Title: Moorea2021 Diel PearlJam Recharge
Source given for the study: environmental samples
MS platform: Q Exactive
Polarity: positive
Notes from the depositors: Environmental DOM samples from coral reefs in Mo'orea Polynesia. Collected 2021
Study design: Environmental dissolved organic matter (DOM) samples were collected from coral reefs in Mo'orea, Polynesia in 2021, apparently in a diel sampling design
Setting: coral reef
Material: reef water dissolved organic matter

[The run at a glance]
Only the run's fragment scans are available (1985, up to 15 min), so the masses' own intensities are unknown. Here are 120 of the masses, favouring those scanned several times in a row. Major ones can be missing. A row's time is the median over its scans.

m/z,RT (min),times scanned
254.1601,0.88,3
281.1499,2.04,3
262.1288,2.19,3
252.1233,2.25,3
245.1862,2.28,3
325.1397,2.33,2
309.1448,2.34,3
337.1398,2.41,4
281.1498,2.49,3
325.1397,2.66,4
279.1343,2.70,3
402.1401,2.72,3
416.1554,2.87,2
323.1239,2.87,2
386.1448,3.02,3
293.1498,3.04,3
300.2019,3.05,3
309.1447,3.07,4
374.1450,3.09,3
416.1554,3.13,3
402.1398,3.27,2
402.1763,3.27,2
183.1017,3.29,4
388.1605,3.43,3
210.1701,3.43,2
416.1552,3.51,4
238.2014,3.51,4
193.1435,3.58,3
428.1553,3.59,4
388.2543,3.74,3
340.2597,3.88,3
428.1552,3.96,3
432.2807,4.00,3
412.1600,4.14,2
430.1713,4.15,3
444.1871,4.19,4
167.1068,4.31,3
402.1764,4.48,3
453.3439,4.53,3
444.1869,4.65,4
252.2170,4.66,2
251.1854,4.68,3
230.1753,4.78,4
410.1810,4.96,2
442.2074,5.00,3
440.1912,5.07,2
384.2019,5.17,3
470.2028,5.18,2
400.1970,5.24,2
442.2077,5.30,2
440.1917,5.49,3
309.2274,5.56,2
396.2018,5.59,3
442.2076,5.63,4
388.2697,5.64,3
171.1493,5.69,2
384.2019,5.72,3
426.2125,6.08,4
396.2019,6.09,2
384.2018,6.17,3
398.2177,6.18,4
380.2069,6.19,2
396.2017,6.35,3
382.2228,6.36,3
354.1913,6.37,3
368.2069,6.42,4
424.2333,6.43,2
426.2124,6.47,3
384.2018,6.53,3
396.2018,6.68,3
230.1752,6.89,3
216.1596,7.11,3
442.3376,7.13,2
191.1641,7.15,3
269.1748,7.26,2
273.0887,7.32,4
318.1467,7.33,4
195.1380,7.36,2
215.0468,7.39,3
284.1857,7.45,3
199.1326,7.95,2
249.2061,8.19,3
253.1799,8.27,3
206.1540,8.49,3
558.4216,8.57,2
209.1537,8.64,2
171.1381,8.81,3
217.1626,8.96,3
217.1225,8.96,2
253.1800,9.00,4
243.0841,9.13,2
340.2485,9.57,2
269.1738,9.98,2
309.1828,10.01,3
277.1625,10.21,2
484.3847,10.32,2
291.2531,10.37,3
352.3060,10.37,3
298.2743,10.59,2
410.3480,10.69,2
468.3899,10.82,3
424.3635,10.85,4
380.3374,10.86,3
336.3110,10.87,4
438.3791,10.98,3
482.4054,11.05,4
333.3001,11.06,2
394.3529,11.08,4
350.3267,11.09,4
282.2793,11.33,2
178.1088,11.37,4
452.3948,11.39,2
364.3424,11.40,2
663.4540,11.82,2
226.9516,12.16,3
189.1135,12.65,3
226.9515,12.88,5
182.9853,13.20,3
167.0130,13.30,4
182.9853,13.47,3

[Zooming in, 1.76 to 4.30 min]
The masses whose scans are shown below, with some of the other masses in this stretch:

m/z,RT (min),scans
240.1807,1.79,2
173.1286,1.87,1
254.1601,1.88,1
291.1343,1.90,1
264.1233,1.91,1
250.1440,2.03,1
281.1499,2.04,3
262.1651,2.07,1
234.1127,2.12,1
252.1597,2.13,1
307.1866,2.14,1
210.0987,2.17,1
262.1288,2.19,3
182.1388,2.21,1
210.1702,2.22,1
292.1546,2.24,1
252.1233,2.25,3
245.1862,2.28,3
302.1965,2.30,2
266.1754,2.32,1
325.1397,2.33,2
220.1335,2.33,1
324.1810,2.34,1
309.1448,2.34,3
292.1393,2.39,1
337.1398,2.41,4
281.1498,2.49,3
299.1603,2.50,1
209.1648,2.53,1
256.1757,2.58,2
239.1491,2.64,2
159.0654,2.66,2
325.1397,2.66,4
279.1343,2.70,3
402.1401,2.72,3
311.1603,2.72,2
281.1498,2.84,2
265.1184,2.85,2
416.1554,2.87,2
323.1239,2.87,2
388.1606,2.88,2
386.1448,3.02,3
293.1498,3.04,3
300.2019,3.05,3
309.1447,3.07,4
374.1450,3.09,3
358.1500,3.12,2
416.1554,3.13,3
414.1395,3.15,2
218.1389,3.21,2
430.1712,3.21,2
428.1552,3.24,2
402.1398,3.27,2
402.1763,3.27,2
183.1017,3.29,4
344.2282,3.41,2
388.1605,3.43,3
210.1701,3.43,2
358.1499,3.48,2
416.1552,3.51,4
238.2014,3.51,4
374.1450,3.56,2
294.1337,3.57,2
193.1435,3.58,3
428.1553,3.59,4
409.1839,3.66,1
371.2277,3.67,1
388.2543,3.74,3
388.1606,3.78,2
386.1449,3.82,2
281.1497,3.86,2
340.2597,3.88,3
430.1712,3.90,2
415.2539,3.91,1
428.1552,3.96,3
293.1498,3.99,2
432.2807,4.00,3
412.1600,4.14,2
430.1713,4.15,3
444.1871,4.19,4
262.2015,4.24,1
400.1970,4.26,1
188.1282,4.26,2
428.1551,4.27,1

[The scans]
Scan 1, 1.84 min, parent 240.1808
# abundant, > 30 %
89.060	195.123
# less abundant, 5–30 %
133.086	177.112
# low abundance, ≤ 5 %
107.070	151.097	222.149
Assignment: Likely 3,6,9,12-Tetraoxatetradecan-1-ol, CCOCCOCCOCCOCCO (C10H22O5, [M+NH4]+). (p = 0.73). Likely class: Organooxygen compounds.
Peak formulas, by exact mass:
89.060 C4H9O2+
107.070 C4H11O3+ from *OCCOCCO
151.097 C6H15O4+ from *OCCOCCOCCO
177.112 C8H17O4+
195.123 C8H19O5+ (loss of C2H7N)
Ranked candidates for C10H22O5 [M+NH4]+:
3,6,9,12-Tetraoxatetradecan-1-ol, CCOCCOCCOCCOCCO 73%
something else 27%

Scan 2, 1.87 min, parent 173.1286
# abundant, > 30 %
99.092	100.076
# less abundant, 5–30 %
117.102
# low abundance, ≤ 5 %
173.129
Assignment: [M+H]+ of C8H16N2O2; best candidate, uncertain: N-[2-(propanoylamino)ethyl]propanamide, CCC(=O)NCCNC(=O)CC. (p = 0.53).
Peak formulas, by exact mass:
99.092 C5H11N2+ (loss of C3H6O2)
100.076 C5H10NO+ (loss of C3H7NO)
117.102 C5H13N2O+ (loss of C3H4O)
173.129 C8H17N2O2+ (precursor)
Ranked candidates for C8H16N2O2 [M+H]+:
N-[2-(propanoylamino)ethyl]propanamide, CCC(=O)NCCNC(=O)CC 53%
something else 47%

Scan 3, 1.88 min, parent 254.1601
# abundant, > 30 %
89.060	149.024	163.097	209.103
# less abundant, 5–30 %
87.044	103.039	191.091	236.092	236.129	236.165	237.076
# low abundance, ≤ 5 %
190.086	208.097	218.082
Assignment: Tentative composition C10H24NO6+.

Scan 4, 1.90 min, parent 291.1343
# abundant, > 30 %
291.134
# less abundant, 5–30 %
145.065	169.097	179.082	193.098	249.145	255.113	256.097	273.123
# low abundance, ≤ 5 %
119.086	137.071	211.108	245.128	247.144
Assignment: Likely formula C15H18N2O4 ([M+H]+, ion C15H19N2O4+). (p = 0.72).
Peak formulas, by exact mass:
119.086 C9H11+ (loss of C6H8N2O4)
137.071 C7H9N2O+ (loss of C8H10O3)
145.065 C10H9O+ (loss of C5H10N2O3)
169.097 C8H13N2O2+ (loss of C7H6O2)
179.082 C9H11N2O2+ (loss of C6H8O2)
193.098 C10H13N2O2+ (loss of C5H6O2)
211.108 C10H15N2O3+ (loss of C5H4O)
245.128 C14H17N2O2+ (loss of CH2O2)
247.144 C14H19N2O2+ (loss of CO2)
255.113 C15H15N2O2+ (loss of 2 H2O)
256.097 C15H14NO3+ (loss of H2O + NH3)
273.123 C15H17N2O3+ (loss of H2O)
291.134 C15H19N2O4+ (precursor)

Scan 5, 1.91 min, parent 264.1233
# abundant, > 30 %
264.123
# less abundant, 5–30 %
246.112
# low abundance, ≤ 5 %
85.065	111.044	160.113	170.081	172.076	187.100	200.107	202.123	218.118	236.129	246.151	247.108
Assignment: Likely formula C14H17NO4 ([M+H]+, ion C14H18NO4+). (p = 0.72).
Peak formulas, by exact mass:
85.065 C5H9O+ (loss of C9H9NO3)
111.044 C6H7O2+ (loss of C8H11NO2)
160.113 C11H14N+ (loss of C3H4O4)
170.081 C8H12NO3+ (loss of C6H6O)
172.076 C11H10NO+ (loss of C3H8O3)
187.100 C12H13NO+•
200.107 C13H14NO+ (loss of CH2O2 + H2O)
202.123 C13H16NO+ (loss of CH2O3)
218.118 C13H16NO2+ (loss of CH2O2)
236.129 C13H18NO3+ (loss of CO)
246.112 C14H16NO3+ (loss of H2O)
264.123 C14H18NO4+ (precursor)

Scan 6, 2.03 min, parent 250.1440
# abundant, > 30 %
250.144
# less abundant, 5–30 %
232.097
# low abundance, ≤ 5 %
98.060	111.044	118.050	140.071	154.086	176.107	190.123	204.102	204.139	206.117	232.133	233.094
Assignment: The ion is C14H20NO3+. (p = 1.00).
Peak formulas, by exact mass:
98.060 C5H8NO+ (loss of C9H12O2)
111.044 C6H7O2+ (loss of C8H13NO)
118.050 C4H8NO3+ (loss of C10H12)
140.071 C7H10NO2+ (loss of C7H10O)
154.086 C8H12NO2+ (loss of C6H8O)
176.107 C11H14NO+ (loss of C3H6O2)
190.123 C12H16NO+ (loss of C2H4O2)
204.102 C12H14NO2+ (loss of C2H6O)
204.139 C13H18NO+ (loss of CH2O2)
206.117 C12H16NO2+ (loss of C2H4O)
232.133 C14H18NO2+ (loss of H2O)
250.144 C14H20NO3+ (precursor)

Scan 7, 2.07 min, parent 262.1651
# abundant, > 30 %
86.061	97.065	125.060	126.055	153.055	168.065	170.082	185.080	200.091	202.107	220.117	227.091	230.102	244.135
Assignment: Tentative composition C12H24NO5+. The call may need more than this one scan. (p = 0.81).
Peak formulas, by exact mass:
97.065 C6H9O+ (loss of C6H15NO4)
125.060 C7H9O2+
185.080 C9H13O4+
200.091 C9H14NO4+
202.107 C9H16NO4+ (loss of C3H8O)
220.117 C9H18NO5+ (loss of C3H6)

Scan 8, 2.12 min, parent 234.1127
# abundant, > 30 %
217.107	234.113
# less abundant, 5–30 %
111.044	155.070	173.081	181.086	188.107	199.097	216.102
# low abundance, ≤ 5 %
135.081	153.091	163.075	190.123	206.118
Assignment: Tentative composition C13H16NO3+.

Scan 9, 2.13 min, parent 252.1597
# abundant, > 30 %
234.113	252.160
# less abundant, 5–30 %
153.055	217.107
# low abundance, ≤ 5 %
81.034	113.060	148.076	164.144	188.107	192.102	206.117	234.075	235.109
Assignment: The ion is C14H22NO3+. Another ion of the same compound would help confirm this.

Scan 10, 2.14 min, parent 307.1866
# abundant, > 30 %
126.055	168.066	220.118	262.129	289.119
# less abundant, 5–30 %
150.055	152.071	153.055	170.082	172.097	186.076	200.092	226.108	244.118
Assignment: Neutral losses: C2H7N to 262.129. Small ions: 172.097 C8H14NO3+.

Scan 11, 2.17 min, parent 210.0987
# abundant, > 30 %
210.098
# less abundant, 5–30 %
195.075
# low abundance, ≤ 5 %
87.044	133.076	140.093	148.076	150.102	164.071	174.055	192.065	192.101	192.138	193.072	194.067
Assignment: Tentative composition C8H12N5O2+. (p = 0.64).
Peak formulas, by exact mass:
87.044 C4H7O2+ (loss of C4H5N5)
140.093 C5H10N5+ (loss of C3H2O2)
194.067 C7H8N5O2+ (loss of CH4)
195.075 C7H9N5O2+•
210.098 C8H12N5O2+ (precursor)

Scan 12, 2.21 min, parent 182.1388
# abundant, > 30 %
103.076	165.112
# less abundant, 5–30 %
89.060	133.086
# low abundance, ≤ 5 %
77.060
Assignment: Likely Triethylene glycol monomethyl ether, COCCOCCOCCO (C7H16O4, [M+NH4]+). (p = 0.80).
Peak formulas, by exact mass:
89.060 C4H9O2+
103.076 C5H11O2+ from *CCOCCOC
133.086 C6H13O3+
165.112 C7H17O4+ (loss of NH3)
Ranked candidates for C7H16O4 [M+NH4]+:
Triethylene glycol monomethyl ether, COCCOCCOCCO 80%
something else 20%

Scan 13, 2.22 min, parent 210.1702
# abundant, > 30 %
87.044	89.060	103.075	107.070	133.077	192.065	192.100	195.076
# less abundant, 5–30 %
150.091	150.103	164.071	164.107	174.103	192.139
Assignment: Small ions: 150.103 C8H12N3+, 107.070 C4H11O3+.

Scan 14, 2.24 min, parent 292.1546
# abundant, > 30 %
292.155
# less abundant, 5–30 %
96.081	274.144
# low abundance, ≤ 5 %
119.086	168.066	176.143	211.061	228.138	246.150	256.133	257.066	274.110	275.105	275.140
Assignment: Likely formula C16H21NO4 ([M+H]+, ion C16H22NO4+). (p = 0.87).
Peak formulas, by exact mass:
96.081 C6H10N+ (loss of C10H12O4)
119.086 C9H11+ (loss of C7H11NO4)
168.066 C8H10NO3+ (loss of C8H12O)
176.143 C12H18N+ (loss of C4H4O4)
228.138 C15H18NO+ (loss of CH2O2 + H2O)
256.133 C16H18NO2+ (loss of 2 H2O)
274.144 C16H20NO3+ (loss of H2O)
292.155 C16H22NO4+ (precursor)
Ranked candidates for C16H21NO4 [M+H]+:
O=C1CC2CC3C(=O)C4(O)N5CCCC13C4(C2)C(O)CC5 10%
something else 90%

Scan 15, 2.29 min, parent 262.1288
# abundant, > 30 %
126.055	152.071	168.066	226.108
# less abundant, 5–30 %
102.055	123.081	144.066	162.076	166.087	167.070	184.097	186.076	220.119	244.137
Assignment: Likely formula C11H19NO6 ([M+H]+, ion C11H20NO6+). (p = 0.85).
Peak formulas, by exact mass:
102.055 C4H8NO2+ (loss of C7H12O4)
123.081 C8H11O+ (loss of C3H9NO5)
126.055 C6H8NO2+ (loss of C5H12O4)
144.066 C6H10NO3+ (loss of C5H10O3)
152.071 C8H10NO2+
162.076 C6H12NO4+ (loss of C5H8O2)
166.087 C9H12NO2+
167.070 C9H11O3+
168.066 C8H10NO3+
184.097 C9H14NO3+ (loss of C2H6O3)
186.076 C8H12NO4+ (loss of C3H8O2)
220.119 C9H18NO5+ (loss of C2H2O)
226.108 C11H16NO4+ (loss of 2 H2O)

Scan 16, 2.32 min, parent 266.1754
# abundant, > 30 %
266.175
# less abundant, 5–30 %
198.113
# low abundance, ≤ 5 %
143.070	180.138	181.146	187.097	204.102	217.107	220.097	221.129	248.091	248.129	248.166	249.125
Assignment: Tentative composition C15H24NO3+. A better scan would help confirm this. (p = 0.86).
Peak formulas, by exact mass:
143.070 C7H11O3+ (loss of C8H13N)
180.138 C11H18NO+ (loss of C4H6O2)
198.113 C10H16NO3+ (loss of C5H8)
204.102 C12H14NO2+
248.166 C15H22NO2+ (loss of H2O)
266.175 C15H24NO3+ (precursor)

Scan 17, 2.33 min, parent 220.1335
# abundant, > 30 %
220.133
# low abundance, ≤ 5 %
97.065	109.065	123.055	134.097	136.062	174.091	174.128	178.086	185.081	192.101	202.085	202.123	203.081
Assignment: Likely formula C13H17NO2 ([M+H]+, ion C13H18NO2+).

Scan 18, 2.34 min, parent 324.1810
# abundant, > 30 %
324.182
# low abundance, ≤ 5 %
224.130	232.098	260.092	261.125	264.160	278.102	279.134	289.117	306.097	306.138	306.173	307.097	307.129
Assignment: Tentative composition C17H26NO5+. Another ion of the same compound would help confirm this.

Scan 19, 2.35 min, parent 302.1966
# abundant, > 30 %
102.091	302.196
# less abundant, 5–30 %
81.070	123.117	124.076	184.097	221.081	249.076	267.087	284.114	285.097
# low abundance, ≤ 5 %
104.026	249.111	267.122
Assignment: Likely formula C15H27NO5 ([M+H]+, ion C15H28NO5+). A better scan would help confirm this. (p = 0.74).
Peak formulas, by exact mass:
81.070 C6H9+
102.091 C5H12NO+
123.117 C9H15+ (loss of C6H13NO5)
124.076 C7H10NO+ (loss of C8H18O4)
184.097 C9H14NO3+ (loss of C6H14O2)
302.196 C15H28NO5+ (precursor)
Ranked candidates for C15H27NO5 [M+H]+:
CC1(C)CC(OC(=O)CCC(=O)O)CC(C)(C)N1CCO 42%
CC(O)N1C(C)(C)CC(OC(=O)CCC(=O)O)CC1(C)C 3%
something else 55%

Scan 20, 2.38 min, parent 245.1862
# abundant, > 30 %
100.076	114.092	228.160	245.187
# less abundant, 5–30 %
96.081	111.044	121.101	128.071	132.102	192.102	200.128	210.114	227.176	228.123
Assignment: Tentatively N-(6-aminohexanoyl)-6-aminohexanoic acid, NCCCCCC(=O)NCCCCCC(=O)O or a related isomer (C12H24N2O3, [M+H]+). (p = 0.51).
Peak formulas, by exact mass:
96.081 C6H10N+ (loss of C6H15NO3)
100.076 C5H10NO+ (loss of C7H15NO2)
111.044 C6H7O2+
114.092 C6H12NO+ (loss of C6H13NO2)
121.101 C9H13+
128.071 C6H10NO2+ (loss of C6H15NO)
132.102 C6H14NO2+ (loss of C6H11NO)
200.128 C10H18NO3+ (loss of C2H7N)
227.176 C12H23N2O2+ (loss of H2O)
228.160 C12H22NO3+ (loss of NH3)
245.187 C12H25N2O3+ (precursor)
Ranked candidates for C12H24N2O3 [M+H]+:
N-(6-aminohexanoyl)-6-aminohexanoic acid, NCCCCCC(=O)NCCCCCC(=O)O 37%
something else 63%

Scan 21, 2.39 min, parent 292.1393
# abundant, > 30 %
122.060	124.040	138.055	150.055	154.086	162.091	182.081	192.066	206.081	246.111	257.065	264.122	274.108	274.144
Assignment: Likely formula C12H21NO7 ([M+H]+, ion C12H22NO7+). A better scan would help confirm this. (p = 0.80).
Peak formulas, by exact mass:
122.060 C7H8NO+
124.040 C6H6NO2+
138.055 C7H8NO2+
150.055 C8H8NO2+
154.086 C8H12NO2+ (loss of C4H10O5)
162.091 C10H12NO+
182.081 C9H12NO3+
192.066 C10H10NO3+
206.081 C11H12NO3+

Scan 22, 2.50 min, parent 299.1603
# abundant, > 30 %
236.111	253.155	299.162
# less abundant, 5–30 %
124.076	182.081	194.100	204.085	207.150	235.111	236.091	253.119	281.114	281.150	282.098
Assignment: Tentative composition C14H23N2O5+. (p = 0.51).
Peak formulas, by exact mass:
124.076 C7H10NO+ (loss of C7H13NO4)
182.081 C9H12NO3+ (loss of C5H11NO2)
207.150 C12H19N2O+ (loss of C2H4O4)
236.091 C12H14NO4+
253.119 C12H17N2O4+ (loss of C2H6O)
253.155 C13H21N2O3+ (loss of CH2O2)
281.150 C14H21N2O4+ (loss of H2O)
299.162 C14H23N2O5+ (precursor)

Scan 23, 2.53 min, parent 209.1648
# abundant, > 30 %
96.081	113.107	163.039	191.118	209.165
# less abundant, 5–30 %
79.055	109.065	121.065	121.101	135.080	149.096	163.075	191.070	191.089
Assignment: The ion is C12H21N2O+. A better scan would help confirm this. (p = 0.94).
Peak formulas, by exact mass:
79.055 C6H7+ (loss of C6H14N2O)
96.081 C6H10N+ (loss of C6H11NO)
109.065 C7H9O+ (loss of C5H12N2)
113.107 C6H13N2+ (loss of C6H8O)
121.065 C8H9O+ (loss of C4H12N2)
121.101 C9H13+ (loss of C3H8N2O)
135.080 C9H11O+ (loss of C3H10N2)
149.096 C10H13O+ (loss of C2H8N2)
209.165 C12H21N2O+ (precursor)

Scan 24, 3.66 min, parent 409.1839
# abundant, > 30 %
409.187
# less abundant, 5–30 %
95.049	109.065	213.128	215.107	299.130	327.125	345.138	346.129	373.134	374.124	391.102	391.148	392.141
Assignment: Small ions: 109.065 C7H9O+, 95.049 C6H7O+.

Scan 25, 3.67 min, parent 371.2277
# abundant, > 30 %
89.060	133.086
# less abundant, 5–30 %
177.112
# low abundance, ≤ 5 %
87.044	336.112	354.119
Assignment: [M+H]+ of C16H34O9: Octaethylene glycol, OCCOCCOCCOCCOCCOCCOCCOCCO. (p = 0.91). Likely class: Organooxygen compounds.
Peak formulas, by exact mass:
87.044 C4H7O2+
89.060 C4H9O2+ from *CCOCCO
133.086 C6H13O3+ from *CCOCCOCCO
177.112 C8H17O4+ from *CCOCCOCCOCCO
Ranked candidates for C16H34O9 [M+H]+:
Octaethylene glycol, OCCOCCOCCOCCOCCOCCOCCOCCO 91%
something else 9%

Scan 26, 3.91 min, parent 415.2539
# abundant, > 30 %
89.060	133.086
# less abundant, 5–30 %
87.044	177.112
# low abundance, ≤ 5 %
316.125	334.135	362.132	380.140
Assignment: Formula C18H38O10, ion [M+H]+. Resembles Nonaethylene glycol (OCCOCCOCCOCCOCCOCCOCCOCCOCCO) but not peak for peak; possibly an isomer.
Peak formulas, by exact mass:
87.044 C4H7O2+
89.060 C4H9O2+
133.086 C6H13O3+
177.112 C8H17O4+

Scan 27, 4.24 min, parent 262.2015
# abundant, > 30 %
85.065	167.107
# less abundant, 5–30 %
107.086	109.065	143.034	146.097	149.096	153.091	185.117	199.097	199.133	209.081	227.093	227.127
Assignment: Likely formula C13H24O4 ([M+NH4]+, ion C13H28NO4+). (p = 0.77).
Peak formulas, by exact mass:
85.065 C5H9O+ (loss of C8H19NO3)
107.086 C8H11+
109.065 C7H9O+
149.096 C10H13O+
167.107 C10H15O2+
185.117 C10H17O3+
199.133 C11H19O3+

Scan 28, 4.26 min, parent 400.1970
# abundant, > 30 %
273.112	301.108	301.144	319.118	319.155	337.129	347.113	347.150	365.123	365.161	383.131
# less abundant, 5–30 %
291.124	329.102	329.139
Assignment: Likely formula C19H26O8 ([M+NH4]+, ion C19H30NO8+). (p = 0.94).
Peak formulas, by exact mass:
273.112 C16H17O4+
291.124 C16H19O5+
301.108 C17H17O5+
301.144 C18H21O4+
319.118 C17H19O6+
319.155 C18H23O5+
329.139 C19H21O5+
337.129 C17H21O7+
347.150 C19H23O6+ (loss of 2 H2O + NH3)

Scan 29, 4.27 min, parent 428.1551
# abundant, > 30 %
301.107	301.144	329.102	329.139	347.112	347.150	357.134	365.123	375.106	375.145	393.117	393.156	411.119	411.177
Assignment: Likely formula C19H22O10 ([M+NH4]+, ion C19H26NO10+). (p = 0.90).
Peak formulas, by exact mass:
301.107 C17H17O5+
301.144 C18H21O4+ (loss of CH5NO6)
329.102 C18H17O6+
347.112 C18H19O7+
365.123 C18H21O8+ (loss of CH5NO2)
393.117 C19H21O9+ (loss of H2O + NH3)

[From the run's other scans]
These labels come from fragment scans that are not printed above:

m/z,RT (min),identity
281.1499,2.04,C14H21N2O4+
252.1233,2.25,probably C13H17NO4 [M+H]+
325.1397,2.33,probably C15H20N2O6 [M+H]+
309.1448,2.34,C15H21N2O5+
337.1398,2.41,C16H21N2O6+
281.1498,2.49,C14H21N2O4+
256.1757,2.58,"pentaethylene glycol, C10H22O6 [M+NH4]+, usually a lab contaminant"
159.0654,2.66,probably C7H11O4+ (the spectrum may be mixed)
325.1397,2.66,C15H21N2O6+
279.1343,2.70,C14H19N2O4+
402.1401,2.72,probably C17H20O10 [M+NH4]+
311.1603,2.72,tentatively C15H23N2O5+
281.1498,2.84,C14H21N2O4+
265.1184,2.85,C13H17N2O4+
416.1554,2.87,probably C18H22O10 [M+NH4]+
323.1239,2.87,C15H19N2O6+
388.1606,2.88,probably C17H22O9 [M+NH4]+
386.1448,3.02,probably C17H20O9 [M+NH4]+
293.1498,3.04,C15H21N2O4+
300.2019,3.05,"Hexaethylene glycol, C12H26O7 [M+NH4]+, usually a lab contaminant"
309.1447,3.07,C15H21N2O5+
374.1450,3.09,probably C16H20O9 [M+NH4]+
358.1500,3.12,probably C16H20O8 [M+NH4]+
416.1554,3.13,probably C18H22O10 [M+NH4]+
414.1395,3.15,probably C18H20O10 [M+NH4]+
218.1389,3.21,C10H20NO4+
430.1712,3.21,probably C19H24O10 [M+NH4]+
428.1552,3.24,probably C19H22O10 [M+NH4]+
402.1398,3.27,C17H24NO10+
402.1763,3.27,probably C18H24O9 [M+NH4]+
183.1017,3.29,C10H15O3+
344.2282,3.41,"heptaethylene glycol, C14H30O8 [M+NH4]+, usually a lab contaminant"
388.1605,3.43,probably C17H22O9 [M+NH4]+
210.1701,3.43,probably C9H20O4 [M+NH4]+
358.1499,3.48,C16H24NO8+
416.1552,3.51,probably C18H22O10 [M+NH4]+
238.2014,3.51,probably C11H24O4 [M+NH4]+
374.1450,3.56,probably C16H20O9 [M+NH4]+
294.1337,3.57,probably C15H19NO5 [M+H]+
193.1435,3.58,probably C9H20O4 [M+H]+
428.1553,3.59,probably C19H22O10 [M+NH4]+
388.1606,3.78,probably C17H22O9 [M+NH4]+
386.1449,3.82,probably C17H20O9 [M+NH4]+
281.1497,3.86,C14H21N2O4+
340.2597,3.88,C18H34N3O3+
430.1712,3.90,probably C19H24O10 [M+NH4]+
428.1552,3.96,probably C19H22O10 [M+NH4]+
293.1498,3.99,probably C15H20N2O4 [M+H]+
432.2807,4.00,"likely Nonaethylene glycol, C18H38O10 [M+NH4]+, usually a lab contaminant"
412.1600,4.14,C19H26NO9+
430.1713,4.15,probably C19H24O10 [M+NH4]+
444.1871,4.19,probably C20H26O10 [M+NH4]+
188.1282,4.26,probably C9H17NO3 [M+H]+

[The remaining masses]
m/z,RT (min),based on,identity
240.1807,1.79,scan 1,"likely 3,6,9,12-Tetraoxatetradecan-1-ol, C10H22O5 [M+NH4]+, usually a lab contaminant"
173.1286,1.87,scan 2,"tentatively N-[2-(propanoylamino)ethyl]propanamide, C8H16N2O2 [M+H]+, usually a lab contaminant"
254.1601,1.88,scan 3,tentatively C10H24NO6+
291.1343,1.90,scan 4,probably C15H18N2O4 [M+H]+
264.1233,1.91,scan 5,probably C14H17NO4 [M+H]+
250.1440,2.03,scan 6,C14H20NO3+
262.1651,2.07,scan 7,tentatively C12H24NO5+
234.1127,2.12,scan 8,tentatively C13H16NO3+
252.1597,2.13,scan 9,probably C14H22NO3+
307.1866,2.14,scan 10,unknown
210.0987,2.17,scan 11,tentatively C8H12N5O2+
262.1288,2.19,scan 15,probably C11H19NO6 [M+H]+
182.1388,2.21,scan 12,"likely Triethylene glycol monomethyl ether, C7H16O4 [M+NH4]+, usually a lab contaminant"
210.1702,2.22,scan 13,unknown
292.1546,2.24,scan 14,probably C16H21NO4 [M+H]+
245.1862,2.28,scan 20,"tentatively N-(6-aminohexanoyl)-6-aminohexanoic acid or an isomer, C12H24N2O3 [M+H]+, usually a lab contaminant"
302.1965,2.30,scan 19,probably C15H27NO5 [M+H]+
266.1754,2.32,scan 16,tentatively C15H24NO3+
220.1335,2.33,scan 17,probably C13H17NO2 [M+H]+
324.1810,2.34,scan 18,tentatively C17H26NO5+
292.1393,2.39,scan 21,probably C12H21NO7 [M+H]+
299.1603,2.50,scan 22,tentatively C14H23N2O5+
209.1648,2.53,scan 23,probably C12H21N2O+
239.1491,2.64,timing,"probably [M+H]+ of the molecule that gives 256.1757 (pentaethylene glycol), usually a lab contaminant"
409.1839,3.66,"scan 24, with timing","probably [M+K]+ of the molecule that gives 371.2277 (Octaethylene glycol), usually a lab contaminant"
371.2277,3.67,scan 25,"Octaethylene glycol, C16H34O9 [M+H]+, usually a lab contaminant"
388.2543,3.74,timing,"probably [M+NH4]+ of the molecule that gives 371.2277 (Octaethylene glycol), usually a lab contaminant"
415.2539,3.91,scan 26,"tentatively Nonaethylene glycol or an isomer, C18H38O10 [M+H]+, usually a lab contaminant"
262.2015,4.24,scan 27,probably C13H24O4 [M+NH4]+
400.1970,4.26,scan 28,probably C19H26O8 [M+NH4]+
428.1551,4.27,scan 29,probably C19H22O10 [M+NH4]+

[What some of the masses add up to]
- At 2.58 min, 2 masses probably come from one molecule, pentaethylene glycol (C10H22O6), usually a lab contaminant: 256.1757 [M+NH4]+ and 239.1491 [M+H]+.
- At 3.67 min, 3 masses probably come from one molecule, Octaethylene glycol (C16H34O9), usually a lab contaminant: 371.2277 [M+H]+, 388.2543 [M+NH4]+ and 409.1839 [M+K]+.